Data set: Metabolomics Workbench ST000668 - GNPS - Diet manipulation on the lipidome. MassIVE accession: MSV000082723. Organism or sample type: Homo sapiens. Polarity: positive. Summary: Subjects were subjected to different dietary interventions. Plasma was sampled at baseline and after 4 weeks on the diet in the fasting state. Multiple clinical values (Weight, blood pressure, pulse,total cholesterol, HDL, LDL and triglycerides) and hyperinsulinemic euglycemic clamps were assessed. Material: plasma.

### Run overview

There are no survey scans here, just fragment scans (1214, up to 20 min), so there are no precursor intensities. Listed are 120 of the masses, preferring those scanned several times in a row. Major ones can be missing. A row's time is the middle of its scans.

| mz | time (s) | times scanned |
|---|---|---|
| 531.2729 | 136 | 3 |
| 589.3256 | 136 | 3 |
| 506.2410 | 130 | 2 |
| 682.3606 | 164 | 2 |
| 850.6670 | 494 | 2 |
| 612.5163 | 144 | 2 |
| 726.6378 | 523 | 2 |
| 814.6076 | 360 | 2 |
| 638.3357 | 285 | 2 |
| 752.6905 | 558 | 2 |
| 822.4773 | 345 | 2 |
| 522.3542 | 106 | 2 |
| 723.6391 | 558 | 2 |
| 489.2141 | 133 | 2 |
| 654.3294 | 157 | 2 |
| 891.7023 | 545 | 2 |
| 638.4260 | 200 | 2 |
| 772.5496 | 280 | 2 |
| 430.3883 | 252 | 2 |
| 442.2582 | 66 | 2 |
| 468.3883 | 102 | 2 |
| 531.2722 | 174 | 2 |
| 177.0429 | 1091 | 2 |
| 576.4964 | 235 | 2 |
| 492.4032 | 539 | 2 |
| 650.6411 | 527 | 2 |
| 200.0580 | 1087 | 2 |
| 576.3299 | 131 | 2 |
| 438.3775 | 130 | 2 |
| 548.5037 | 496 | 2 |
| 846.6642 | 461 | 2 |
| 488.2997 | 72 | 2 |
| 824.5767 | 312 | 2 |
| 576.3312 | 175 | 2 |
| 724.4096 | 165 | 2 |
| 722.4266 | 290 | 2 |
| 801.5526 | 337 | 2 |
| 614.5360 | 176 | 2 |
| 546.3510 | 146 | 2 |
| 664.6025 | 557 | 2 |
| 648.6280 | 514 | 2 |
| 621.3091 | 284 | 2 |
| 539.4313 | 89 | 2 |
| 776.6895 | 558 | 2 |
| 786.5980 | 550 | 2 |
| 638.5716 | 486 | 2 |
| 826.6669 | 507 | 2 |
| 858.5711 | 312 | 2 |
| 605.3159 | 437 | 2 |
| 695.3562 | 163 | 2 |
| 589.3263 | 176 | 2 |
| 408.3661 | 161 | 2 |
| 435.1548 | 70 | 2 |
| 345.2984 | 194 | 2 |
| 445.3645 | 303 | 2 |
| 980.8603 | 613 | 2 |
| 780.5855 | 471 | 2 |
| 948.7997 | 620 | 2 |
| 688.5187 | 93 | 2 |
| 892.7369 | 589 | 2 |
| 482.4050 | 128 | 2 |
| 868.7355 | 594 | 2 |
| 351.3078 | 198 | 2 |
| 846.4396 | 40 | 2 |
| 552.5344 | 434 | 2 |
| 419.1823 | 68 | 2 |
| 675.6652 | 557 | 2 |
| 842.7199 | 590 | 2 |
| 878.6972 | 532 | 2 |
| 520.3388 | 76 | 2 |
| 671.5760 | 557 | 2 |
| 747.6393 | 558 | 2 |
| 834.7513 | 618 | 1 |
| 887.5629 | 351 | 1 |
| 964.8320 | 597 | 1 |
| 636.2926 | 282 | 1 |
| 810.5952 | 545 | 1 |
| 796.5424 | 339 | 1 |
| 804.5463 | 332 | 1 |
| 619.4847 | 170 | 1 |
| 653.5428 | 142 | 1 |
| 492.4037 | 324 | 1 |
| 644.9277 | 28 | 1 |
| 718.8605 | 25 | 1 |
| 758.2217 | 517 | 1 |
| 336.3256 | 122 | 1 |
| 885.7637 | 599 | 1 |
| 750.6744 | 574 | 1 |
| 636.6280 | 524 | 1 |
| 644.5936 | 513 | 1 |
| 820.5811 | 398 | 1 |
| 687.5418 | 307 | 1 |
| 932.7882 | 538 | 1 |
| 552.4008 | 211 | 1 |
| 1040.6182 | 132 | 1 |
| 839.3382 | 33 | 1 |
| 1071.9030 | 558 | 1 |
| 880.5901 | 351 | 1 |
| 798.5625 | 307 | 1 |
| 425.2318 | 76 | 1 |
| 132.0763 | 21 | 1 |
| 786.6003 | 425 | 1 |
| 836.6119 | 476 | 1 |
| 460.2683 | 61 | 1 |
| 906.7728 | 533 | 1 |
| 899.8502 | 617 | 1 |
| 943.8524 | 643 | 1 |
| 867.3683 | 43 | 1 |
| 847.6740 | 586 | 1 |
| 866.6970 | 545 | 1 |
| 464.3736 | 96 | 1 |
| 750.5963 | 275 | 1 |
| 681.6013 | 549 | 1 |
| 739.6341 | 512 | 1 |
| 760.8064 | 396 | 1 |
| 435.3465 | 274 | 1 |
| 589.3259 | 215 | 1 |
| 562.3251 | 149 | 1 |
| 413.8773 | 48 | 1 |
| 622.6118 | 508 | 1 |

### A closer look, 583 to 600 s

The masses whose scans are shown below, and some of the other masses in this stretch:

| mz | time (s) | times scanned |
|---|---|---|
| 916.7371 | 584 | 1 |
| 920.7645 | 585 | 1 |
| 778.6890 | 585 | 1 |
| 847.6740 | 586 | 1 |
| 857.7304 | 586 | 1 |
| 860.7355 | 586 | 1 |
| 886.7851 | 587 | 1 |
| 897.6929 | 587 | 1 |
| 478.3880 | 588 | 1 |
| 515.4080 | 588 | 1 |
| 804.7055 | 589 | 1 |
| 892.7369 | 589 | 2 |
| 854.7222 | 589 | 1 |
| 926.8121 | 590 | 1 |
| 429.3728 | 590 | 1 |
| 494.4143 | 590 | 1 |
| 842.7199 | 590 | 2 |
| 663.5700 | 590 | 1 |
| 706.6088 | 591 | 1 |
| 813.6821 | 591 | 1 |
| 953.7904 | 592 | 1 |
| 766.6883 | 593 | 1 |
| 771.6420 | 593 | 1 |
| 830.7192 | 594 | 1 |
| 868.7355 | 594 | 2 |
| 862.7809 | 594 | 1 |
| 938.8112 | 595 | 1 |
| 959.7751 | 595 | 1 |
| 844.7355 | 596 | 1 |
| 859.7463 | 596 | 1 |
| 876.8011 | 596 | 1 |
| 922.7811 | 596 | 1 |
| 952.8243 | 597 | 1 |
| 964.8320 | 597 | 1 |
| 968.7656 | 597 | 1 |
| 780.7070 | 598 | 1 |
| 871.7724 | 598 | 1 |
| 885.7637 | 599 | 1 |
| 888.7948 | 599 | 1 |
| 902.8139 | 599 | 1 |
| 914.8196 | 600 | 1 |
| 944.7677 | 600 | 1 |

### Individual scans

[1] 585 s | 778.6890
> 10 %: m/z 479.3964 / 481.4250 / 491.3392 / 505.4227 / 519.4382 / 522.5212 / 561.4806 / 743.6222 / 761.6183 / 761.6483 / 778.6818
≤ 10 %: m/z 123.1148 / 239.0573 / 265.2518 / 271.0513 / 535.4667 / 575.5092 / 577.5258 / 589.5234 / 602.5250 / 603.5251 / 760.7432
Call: Formula only (level 4): ion C48H92NO6+; adduct uncertain.
Peak formulas, by exact mass: 603.5251 C38H69NO4+•; 602.5250 C39H70O4+•; 522.5212 C34H68NO2+; 519.4382 C33H59O4+; 505.4227 C32H57O4+; 481.4250 C30H57O4+; 479.3964 C29H53NO4+•; 265.2518 C18H33O+

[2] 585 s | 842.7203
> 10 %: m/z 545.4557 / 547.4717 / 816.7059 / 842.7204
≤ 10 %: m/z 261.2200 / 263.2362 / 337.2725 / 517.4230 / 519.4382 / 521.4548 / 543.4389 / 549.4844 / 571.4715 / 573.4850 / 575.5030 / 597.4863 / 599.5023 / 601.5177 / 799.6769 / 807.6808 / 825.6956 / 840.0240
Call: Composition C53H96NO6+; not identified further.
Peak formulas, by exact mass: 842.7204 precursor; 825.6956 C53H93O6+ (NH3 lost); 816.7059 C51H94NO6+ (C2H2 lost); 807.6808 C53H91O5+ (H2O + NH3 lost); 799.6769 C51H91O6+ (C2H5N lost); 601.5177 C39H69O4+; 599.5023 C39H67O4+; 597.4863 C39H65O4+; 575.5030 C37H67O4+; 573.4850 C37H65O4+; 571.4715 C37H63O4+; 547.4717 C35H63O4+; 545.4557 C35H61O4+; 543.4389 C35H59O4+; 521.4548 C33H61O4+; 519.4382 C33H59O4+; 517.4230 C33H57O4+; 261.2200 C18H29O+

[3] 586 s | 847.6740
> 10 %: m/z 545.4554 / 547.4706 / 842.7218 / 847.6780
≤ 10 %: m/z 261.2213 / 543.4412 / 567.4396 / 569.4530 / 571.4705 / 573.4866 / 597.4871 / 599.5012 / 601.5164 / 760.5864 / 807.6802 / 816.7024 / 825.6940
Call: Ion formula probably C53H92NaO6+. Likely class: Glycerolipids.

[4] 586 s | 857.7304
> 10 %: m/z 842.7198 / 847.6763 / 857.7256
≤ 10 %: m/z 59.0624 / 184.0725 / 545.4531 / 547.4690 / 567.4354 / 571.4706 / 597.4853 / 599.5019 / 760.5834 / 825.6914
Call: Ion formula probably C53H97N2O6+. This ion alone may not settle the call. Much of the strong signal is not assigned to this ion.

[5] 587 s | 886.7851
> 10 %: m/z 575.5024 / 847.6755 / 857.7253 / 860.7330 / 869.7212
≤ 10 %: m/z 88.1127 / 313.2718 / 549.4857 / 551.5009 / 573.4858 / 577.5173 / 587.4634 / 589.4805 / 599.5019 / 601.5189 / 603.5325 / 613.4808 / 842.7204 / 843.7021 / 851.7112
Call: [M+NH4]+ of TG 53:4, C56H100O6 (rule-based lipid annotation).
Peak formulas, by exact mass: 577.5173 C37H69O4+; 575.5024 C37H67O4+; 549.4857 C35H65O4+

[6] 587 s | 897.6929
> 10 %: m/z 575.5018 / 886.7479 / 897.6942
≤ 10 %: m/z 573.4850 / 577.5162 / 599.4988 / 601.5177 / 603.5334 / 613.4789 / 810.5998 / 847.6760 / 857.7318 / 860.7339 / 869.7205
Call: Composition C57H94NaO6+; not identified further. This ion alone may not settle the call.

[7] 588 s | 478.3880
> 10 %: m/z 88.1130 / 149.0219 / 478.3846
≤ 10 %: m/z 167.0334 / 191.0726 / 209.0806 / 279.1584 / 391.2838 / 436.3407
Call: Ion formula probably C29H52NO4+.
Peak formulas, by exact mass: 478.3846 precursor; 391.2838 C24H39O4+ (C5H13N lost); 88.1130 C5H14N+

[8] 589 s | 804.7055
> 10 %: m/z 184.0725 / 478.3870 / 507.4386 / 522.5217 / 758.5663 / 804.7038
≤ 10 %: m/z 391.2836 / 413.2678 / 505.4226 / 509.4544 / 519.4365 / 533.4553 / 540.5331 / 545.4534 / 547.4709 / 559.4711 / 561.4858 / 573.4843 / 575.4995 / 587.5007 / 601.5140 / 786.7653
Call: Ion formula probably C50H94NO6+.

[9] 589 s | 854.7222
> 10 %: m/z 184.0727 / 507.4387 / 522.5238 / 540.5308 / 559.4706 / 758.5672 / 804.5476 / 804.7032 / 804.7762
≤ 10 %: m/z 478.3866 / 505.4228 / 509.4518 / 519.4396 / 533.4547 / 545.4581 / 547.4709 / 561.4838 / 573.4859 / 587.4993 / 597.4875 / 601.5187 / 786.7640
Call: Ion formula probably C54H96NO6+.
Peak formulas, by exact mass: 804.7032 C50H94NO6+ (C4H2 lost); 601.5187 C39H69O4+; 597.4875 C39H65O4+; 587.4993 C38H67O4+; 573.4859 C37H65O4+; 561.4838 C36H65O4+; 559.4706 C36H63O4+; 547.4709 C35H63O4+; 545.4581 C35H61O4+; 533.4547 C34H61O4+; 522.5238 C34H68NO2+; 519.4396 C33H59O4+; 507.4387 C32H59O4+; 505.4228 C32H57O4+; 478.3866 C29H52NO4+

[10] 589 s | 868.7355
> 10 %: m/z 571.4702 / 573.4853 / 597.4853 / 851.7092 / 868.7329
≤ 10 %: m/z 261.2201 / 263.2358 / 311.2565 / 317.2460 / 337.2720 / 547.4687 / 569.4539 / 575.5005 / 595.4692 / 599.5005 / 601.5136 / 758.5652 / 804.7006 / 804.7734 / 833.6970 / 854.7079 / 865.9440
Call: Level 3: TG 52:6 | C55H94O6 | [M+NH4]+.
Peak formulas, by exact mass: 868.7329 precursor; 851.7092 C55H95O6+ (NH3 lost); 833.6970 C55H93O5+ (H2O + NH3 lost); 599.5005 C39H67O4+; 597.4853 C39H65O4+; 573.4853 C37H65O4+; 571.4702 C37H63O4+; 569.4539 C37H61O4+; 261.2201 C18H29O+

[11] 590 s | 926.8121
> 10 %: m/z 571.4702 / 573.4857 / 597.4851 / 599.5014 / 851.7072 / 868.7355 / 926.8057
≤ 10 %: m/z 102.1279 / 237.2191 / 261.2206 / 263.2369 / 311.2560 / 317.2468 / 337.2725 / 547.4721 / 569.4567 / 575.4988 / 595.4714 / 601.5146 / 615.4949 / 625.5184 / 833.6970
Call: Composition C59H108NO6+; not identified further. Likely class: Glycerolipids.
Peak formulas, by exact mass: 868.7355 C55H98NO6+ (C4H10 lost); 599.5014 C39H67O4+; 597.4851 C39H65O4+; 573.4857 C37H65O4+; 571.4702 C37H63O4+

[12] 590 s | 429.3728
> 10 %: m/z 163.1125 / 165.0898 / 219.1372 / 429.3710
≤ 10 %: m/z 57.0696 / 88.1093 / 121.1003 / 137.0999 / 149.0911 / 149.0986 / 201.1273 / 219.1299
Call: Ion formula probably C29H49O2+.
Peak formulas, by exact mass: 429.3710 precursor; 219.1372 C14H19O2+; 201.1273 C14H17O+; 165.0898 C10H13O2+; 163.1125 C11H15O+; 121.1003 C9H13+; 57.0696 C4H9+

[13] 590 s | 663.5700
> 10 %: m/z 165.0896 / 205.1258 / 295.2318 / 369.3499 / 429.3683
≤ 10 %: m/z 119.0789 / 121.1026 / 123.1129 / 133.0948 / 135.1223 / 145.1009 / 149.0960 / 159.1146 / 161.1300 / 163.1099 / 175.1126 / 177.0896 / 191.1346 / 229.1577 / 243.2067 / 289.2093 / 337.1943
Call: Composition C45H75O3+; not identified further. This scan alone may not settle the call. Much of the strong signal is not assigned to this ion.

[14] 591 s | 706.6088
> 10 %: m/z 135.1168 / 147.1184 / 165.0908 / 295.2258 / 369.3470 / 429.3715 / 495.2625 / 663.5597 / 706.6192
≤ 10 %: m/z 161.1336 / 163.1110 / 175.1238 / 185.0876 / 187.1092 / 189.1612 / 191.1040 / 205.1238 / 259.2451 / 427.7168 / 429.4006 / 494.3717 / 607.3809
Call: Composition C47H80NO3+; not identified further. Likely class: Steroids and steroid derivatives. This scan alone may not settle the call.
Peak formulas, by exact mass: 706.6192 precursor; 663.5597 C44H73NO3+•; 429.3715 C29H49O2+; 295.2258 C18H31O3+; 165.0908 C10H13O2+; 163.1110 C11H15O+; 161.1336 C12H17+; 135.1168 C10H15+

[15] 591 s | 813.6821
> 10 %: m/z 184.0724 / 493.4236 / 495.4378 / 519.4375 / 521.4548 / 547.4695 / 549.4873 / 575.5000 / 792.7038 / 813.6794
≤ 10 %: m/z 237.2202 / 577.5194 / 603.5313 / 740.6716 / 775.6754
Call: Ion formula probably C47H94N2O6P+. This scan alone may not settle the call.

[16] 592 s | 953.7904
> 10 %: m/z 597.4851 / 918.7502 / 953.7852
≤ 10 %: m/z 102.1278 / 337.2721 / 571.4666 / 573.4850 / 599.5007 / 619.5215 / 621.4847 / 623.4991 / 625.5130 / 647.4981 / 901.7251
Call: Ion formula probably C59H105N2O7+. This ion alone may not settle the call.
Peak formulas, by exact mass: 953.7852 precursor; 918.7502 C59H100NO6+ (H2O + NH3 lost)

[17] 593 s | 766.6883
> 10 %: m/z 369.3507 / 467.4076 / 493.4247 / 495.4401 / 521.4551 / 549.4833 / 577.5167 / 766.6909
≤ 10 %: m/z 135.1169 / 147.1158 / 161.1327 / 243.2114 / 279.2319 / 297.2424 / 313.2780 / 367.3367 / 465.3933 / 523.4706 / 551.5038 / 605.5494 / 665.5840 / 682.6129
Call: Level 3: TG 44:1 | C47H88O6 | [M+NH4]+.
Peak formulas, by exact mass: 766.6909 precursor; 682.6129 C45H80NO3+; 577.5167 C37H69O4+ (C10H23NO2 lost); 551.5038 C35H67O4+; 523.4706 C33H63O4+; 521.4551 C33H61O4+; 495.4401 C31H59O4+; 493.4247 C31H57O4+; 467.4076 C29H55O4+; 369.3507 C27H45+; 367.3367 C27H43+

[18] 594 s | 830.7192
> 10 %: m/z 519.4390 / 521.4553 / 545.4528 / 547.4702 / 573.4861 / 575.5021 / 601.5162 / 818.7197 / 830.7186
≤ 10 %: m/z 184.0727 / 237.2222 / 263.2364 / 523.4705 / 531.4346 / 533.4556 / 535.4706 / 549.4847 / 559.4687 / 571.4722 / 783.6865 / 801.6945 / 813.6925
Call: Composition C52H96NO6+; not identified further.
Peak formulas, by exact mass: 830.7186 precursor; 801.6945 C51H93O6+ (CH3N lost); 601.5162 C39H69O4+; 575.5021 C37H67O4+; 573.4861 C37H65O4+; 549.4847 C35H65O4+; 547.4702 C35H63O4+; 545.4528 C35H61O4+; 535.4706 C34H63O4+; 533.4556 C34H61O4+; 521.4553 C33H61O4+; 519.4390 C33H59O4+

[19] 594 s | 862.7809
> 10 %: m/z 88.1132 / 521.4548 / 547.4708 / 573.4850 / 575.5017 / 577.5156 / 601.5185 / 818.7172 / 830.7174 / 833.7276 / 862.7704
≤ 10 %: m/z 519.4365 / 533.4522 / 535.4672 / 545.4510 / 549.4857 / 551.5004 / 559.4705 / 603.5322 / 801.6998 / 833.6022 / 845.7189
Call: Ion formula probably C54H104NO6+.

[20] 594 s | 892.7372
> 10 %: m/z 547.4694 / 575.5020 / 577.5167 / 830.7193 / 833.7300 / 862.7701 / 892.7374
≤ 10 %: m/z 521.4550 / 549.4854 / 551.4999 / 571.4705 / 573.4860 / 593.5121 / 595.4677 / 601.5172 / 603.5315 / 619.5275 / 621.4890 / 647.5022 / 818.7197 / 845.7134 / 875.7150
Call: Ion formula probably C57H98NO6+.
Peak formulas, by exact mass: 892.7374 precursor; 875.7150 C57H95O6+ (NH3 lost); 833.7300 C55H95NO4+•; 647.5022 C43H67O4+; 621.4890 C41H65O4+; 619.5275 C39H71O5+; 603.5315 C39H71O4+; 601.5172 C39H69O4+; 595.4677 C39H63O4+; 593.5121 C37H69O5+; 577.5167 C37H69O4+; 575.5020 C37H67O4+; 573.4860 C37H65O4+; 571.4705 C37H63O4+; 551.4999 C35H67O4+; 549.4854 C35H65O4+; 547.4694 C35H63O4+; 521.4550 C33H61O4+

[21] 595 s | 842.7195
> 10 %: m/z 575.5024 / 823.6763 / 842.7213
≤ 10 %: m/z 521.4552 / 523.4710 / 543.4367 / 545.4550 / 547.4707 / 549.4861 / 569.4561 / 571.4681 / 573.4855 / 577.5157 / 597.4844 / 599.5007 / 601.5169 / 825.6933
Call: Composition C53H96NO6+; not identified further.

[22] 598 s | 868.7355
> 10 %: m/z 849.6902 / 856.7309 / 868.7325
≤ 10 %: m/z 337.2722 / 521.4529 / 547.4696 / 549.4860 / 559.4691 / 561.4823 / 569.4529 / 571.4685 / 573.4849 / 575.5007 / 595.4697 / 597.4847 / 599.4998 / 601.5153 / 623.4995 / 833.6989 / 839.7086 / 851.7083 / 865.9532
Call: triacylglycerol; TG 52:6; C55H94O6; [M+NH4]+.
Peak formulas, by exact mass: 868.7325 precursor; 851.7083 C55H95O6+ (NH3 lost); 839.7086 C54H95O6+ (CH3N lost); 833.6989 C55H93O5+ (H2O + NH3 lost); 623.4995 C41H67O4+; 601.5153 C39H69O4+; 599.4998 C39H67O4+; 597.4847 C39H65O4+; 595.4697 C39H63O4+; 575.5007 C37H67O4+; 573.4849 C37H65O4+; 571.4685 C37H63O4+; 569.4529 C37H61O4+; 559.4691 C36H63O4+; 549.4860 C35H65O4+; 547.4696 C35H63O4+; 521.4529 C33H61O4+; 337.2722 C21H37O3+

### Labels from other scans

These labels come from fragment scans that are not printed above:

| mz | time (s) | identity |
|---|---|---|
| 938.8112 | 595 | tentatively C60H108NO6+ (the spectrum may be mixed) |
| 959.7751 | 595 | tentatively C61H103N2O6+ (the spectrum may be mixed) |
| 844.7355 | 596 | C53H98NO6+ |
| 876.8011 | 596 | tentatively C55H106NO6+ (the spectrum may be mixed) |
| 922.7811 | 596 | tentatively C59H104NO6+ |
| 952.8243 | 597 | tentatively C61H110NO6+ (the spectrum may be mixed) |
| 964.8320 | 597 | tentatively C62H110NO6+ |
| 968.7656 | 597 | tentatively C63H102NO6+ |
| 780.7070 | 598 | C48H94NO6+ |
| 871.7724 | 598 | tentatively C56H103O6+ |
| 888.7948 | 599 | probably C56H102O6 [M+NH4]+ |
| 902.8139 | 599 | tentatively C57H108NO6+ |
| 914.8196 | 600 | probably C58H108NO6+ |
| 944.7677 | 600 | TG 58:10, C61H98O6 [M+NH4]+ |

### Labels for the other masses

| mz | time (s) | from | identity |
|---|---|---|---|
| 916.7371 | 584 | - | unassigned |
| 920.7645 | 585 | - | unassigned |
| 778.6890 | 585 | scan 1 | C48H92NO6+ |
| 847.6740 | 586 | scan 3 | tentatively C53H92NaO6+ |
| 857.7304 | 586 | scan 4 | tentatively C53H97N2O6+ (the spectrum may be mixed) |
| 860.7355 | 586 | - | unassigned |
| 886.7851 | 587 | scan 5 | TG 53:4, C56H100O6 [M+NH4]+ |
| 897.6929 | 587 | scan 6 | probably C57H94NaO6+ |
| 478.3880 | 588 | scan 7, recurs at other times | tentatively C29H52NO4+ (perhaps background, or a peak's tail) |
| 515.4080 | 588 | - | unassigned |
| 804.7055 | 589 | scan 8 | tentatively C50H94NO6+ |
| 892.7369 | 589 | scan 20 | tentatively C57H98NO6+ |
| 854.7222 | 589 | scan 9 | tentatively C54H96NO6+ |
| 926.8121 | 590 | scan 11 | C59H108NO6+ |
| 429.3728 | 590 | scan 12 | tentatively C29H49O2+ |
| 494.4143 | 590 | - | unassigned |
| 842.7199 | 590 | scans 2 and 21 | C53H96NO6+ |
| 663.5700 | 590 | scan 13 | probably C45H75O3+ (the spectrum may be mixed) |
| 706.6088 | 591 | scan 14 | probably C47H80NO3+ |
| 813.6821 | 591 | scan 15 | tentatively C47H94N2O6P+ |
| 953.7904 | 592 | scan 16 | tentatively C59H105N2O7+ |
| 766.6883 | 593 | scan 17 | TG 44:1, C47H88O6 [M+NH4]+ |
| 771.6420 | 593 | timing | probably [M+Na]+ of the molecule that gives 766.6883 (TG 44:1) |
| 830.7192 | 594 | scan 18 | C52H96NO6+ |
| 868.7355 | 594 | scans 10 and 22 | TG 52:6, C55H94O6 [M+NH4]+ |
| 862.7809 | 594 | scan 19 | tentatively C54H104NO6+ |
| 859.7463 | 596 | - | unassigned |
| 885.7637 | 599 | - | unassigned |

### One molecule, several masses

- At 593 s, 2 masses probably come from one molecule, TG 44:1 (C47H88O6): 766.6883 [M+NH4]+ and 771.6420 [M+Na]+.